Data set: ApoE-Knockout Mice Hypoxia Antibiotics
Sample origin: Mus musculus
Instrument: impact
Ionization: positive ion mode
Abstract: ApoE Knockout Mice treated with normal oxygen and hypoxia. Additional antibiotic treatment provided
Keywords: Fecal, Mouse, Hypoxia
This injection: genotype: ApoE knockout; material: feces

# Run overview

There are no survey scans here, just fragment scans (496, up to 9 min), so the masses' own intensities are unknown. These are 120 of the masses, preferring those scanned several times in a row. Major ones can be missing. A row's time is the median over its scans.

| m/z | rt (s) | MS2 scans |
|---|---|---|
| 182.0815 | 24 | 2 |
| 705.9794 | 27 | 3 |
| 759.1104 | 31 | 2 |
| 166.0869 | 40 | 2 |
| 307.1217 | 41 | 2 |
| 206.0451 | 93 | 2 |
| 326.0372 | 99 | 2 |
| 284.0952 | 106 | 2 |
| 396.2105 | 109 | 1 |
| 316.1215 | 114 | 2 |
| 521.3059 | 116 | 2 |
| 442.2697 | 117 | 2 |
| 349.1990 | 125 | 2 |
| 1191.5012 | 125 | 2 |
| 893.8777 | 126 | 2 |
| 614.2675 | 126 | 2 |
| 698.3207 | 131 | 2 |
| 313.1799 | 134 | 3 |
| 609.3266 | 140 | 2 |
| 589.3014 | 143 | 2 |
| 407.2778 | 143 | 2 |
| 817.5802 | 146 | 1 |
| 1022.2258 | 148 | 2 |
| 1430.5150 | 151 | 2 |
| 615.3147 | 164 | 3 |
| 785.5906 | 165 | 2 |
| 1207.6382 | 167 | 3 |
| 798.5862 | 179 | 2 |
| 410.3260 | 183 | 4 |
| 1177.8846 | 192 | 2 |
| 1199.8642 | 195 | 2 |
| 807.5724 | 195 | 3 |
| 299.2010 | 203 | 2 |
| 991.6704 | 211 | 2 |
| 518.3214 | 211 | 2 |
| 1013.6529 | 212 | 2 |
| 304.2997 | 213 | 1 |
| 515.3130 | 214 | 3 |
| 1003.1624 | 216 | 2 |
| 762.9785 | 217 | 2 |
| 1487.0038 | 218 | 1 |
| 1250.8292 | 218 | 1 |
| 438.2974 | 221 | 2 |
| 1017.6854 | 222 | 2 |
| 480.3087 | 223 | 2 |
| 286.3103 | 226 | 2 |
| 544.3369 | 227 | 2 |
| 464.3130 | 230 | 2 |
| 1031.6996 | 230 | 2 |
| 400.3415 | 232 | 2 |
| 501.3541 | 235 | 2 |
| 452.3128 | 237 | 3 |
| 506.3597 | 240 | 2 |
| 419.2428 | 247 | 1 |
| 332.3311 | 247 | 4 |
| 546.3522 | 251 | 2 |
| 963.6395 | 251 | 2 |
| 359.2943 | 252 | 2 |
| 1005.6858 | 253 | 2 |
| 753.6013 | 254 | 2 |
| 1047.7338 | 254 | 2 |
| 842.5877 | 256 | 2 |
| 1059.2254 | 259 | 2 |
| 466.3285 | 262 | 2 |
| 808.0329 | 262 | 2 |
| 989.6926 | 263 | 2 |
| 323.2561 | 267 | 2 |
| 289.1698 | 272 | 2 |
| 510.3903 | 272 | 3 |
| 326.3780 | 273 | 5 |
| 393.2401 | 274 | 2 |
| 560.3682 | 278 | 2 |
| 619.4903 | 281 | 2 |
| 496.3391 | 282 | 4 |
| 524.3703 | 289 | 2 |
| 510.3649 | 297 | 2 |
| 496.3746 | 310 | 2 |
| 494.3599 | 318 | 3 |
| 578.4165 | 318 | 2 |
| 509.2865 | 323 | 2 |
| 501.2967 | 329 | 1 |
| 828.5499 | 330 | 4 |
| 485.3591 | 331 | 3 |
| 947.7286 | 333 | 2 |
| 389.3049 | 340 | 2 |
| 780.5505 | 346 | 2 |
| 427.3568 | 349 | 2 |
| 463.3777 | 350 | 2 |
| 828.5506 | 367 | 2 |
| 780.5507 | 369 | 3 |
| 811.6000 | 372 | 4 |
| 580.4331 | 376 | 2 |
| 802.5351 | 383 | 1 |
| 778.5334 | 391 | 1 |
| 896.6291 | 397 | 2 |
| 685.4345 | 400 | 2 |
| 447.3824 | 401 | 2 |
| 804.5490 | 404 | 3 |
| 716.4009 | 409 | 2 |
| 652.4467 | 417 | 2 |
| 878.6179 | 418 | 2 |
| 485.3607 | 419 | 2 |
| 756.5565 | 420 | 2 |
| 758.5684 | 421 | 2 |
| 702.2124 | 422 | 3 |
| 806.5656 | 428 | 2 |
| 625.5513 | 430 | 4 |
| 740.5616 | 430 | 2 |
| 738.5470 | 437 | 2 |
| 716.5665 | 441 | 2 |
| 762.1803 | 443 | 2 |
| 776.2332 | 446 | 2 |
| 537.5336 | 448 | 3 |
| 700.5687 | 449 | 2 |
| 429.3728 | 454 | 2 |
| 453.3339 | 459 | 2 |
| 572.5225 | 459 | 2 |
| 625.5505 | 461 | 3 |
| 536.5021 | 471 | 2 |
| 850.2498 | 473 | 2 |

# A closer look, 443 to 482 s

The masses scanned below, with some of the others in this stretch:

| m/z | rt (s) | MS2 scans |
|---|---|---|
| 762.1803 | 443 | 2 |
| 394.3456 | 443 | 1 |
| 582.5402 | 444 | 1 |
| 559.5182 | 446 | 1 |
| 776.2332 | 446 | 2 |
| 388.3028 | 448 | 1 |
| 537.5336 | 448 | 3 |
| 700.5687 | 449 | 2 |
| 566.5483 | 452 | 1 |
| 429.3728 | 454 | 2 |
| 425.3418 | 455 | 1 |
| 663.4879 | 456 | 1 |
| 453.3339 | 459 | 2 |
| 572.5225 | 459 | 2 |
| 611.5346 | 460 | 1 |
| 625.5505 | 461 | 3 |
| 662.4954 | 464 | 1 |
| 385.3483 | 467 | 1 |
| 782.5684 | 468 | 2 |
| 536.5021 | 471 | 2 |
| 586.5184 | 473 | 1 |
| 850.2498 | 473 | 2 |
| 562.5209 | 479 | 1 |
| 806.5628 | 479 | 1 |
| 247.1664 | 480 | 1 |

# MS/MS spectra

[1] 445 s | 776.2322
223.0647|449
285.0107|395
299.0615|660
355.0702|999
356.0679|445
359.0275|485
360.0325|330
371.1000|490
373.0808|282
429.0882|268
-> Reads as siloxane background ion.

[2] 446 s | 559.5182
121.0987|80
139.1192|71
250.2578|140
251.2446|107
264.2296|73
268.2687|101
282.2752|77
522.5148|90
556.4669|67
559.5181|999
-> The ion is C34H68N2NaO2+. This ion alone may not settle the call.

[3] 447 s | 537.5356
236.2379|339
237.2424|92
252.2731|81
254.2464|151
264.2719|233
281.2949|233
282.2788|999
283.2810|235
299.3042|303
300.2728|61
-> Best ion formula, uncertain: C34H69N2O2+.
Annotated peaks:
  236.2379: C16H30N+
  281.2949: C18H37N2+
  282.2788: C18H36NO+
Ranked candidates for C34H68N2O2 [M+H]+:
  N-[2-(hexadecanoylamino)ethyl]hexadecanamide, CCCCCCCCCCCCCCCC(=O)NCCNC(=O)CCCCCCCCCCCCCCC: 23%
  none of these: 77%

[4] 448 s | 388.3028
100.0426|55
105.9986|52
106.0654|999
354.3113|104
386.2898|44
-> By mass alone: 106.0654 C7H8N+. Candidate ion formulas, none certain: C25H42NS+ 0.15. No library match.

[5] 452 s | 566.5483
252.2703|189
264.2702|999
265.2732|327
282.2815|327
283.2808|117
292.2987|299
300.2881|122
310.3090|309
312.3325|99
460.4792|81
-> Best ion formula, uncertain: C36H72NO3+.

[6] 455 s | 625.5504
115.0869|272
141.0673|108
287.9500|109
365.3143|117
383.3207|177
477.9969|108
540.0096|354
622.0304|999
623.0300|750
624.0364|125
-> The ion is C37H73N2O5+. Some main peaks are unassigned, so the spectrum may be mixed.

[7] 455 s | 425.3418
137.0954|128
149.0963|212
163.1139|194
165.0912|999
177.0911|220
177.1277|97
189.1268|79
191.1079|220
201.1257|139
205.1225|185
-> Tentatively alpha-Tocotrienol, CC(C)=CCCC(C)=CCCC(C)=CCCC1(C)CCc2c(C)c(O)c(C)c(C)c2O1 (C29H44O2, [M+H]+).
Annotated peaks:
  137.0954: C9H13O+
  149.0963: C10H13O+
  165.0912: C10H13O2+
  177.0911: C11H13O2+
  177.1277: C12H17O+
  189.1268: C13H17O+
  205.1225: C13H17O2+
Ranked candidates for C29H44O2 [M+H]+:
  alpha-Tocotrienol, CC(C)=CCCC(C)=CCCC(C)=CCCC1(C)CCc2c(C)c(O)c(C)c(C)c2O1: 66%
  none of these: 34%

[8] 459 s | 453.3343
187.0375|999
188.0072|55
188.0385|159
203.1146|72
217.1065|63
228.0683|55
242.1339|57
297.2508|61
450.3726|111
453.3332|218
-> Best ion formula, uncertain: C28H46NaO3+. This ion alone may not settle the call.
Annotated peaks:
  187.0375: C9H8NaO3+
  453.3332: C28H46NaO3+ (precursor)

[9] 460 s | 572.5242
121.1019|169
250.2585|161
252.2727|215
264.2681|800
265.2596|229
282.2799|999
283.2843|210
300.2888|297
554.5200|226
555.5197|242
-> C34H70NO5+; most likely C34H69NO5 as [M+H]+. No structure assigned.

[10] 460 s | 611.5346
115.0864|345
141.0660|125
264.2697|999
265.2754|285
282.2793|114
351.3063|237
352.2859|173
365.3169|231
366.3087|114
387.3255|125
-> Best ion formula, uncertain: C36H71N2O5+.

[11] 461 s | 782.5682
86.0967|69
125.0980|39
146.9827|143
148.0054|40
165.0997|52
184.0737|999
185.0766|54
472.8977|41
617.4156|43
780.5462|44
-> Likely the lipid PC 36:4 (C44H80NO8P, [M+H]+).
Annotated peaks:
  86.0967: C5H12N+
  184.0737: C5H15NO4P+
  617.4156: C33H62O8P+

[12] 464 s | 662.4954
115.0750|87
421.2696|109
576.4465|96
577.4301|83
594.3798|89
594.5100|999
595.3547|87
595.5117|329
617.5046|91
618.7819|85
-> By mass alone: 115.0750 C6H11O2+. Formula: undetermined. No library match.

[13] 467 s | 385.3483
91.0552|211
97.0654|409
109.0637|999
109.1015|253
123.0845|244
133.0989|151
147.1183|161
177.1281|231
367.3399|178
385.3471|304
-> By mass alone: 109.1015 C8H13+, 97.0654 C6H9O+. Formula: undetermined. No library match.

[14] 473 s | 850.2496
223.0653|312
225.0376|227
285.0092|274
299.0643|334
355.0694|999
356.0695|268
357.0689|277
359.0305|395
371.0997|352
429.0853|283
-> Reads as siloxane background ion. A better scan would help confirm this.

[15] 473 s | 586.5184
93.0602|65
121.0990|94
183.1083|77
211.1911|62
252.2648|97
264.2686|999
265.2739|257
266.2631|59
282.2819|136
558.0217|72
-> Likely the lipid Cer 38:5;O2 (C38H67NO3, [M+H]+). A better scan would help confirm this.
Annotated peaks:
  264.2686: C18H34N+

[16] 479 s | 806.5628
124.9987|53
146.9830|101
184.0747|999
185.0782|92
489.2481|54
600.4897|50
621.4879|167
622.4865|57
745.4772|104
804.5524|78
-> Best ion formula, uncertain: C44H82NNaO8P+. A better scan would help confirm this.

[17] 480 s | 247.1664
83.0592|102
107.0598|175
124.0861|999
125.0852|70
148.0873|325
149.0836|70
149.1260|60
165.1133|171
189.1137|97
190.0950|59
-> Best ion formula, uncertain: C12H19N6+. The call may need more than this one scan.
Annotated peaks:
  107.0598: C6H7N2+
  124.0861: C6H10N3+
  148.0873: C8H10N3+ loss of C4H9N3
  165.1133: C8H13N4+ loss of C4H6N2
  189.1137: C10H13N4+ loss of C2H6N2

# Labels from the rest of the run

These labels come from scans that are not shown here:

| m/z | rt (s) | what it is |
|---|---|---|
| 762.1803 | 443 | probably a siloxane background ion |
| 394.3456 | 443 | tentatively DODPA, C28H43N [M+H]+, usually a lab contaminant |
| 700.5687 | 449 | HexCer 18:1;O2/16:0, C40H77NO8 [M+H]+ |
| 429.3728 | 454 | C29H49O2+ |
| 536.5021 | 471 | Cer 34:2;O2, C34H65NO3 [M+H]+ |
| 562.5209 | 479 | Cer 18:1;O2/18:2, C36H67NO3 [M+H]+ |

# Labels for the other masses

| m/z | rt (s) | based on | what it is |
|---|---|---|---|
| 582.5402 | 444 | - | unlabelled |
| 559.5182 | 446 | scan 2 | probably C34H68N2NaO2+ |
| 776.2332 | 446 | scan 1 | probably a siloxane background ion |
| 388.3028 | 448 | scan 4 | unlabelled |
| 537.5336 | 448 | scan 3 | tentatively C34H69N2O2+ |
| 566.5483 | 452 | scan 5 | tentatively C36H72NO3+ |
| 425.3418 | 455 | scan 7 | tentatively alpha-Tocotrienol, C29H44O2 [M+H]+ |
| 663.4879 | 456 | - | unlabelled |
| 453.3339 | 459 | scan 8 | tentatively C28H46NaO3+ |
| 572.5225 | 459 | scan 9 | probably C34H69NO5 [M+H]+ |
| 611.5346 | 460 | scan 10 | tentatively C36H71N2O5+ |
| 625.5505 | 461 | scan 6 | probably C37H73N2O5+ (the spectrum may be mixed) |
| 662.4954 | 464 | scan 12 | unlabelled |
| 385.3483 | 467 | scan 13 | unlabelled |
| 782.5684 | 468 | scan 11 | likely PC 36:4, C44H80NO8P [M+H]+ |
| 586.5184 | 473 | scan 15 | likely Cer 38:5;O2, C38H67NO3 [M+H]+ |
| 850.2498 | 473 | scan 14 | probably a siloxane background ion |
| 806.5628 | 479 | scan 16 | tentatively C44H82NNaO8P+ |
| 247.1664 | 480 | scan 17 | tentatively C12H19N6+ |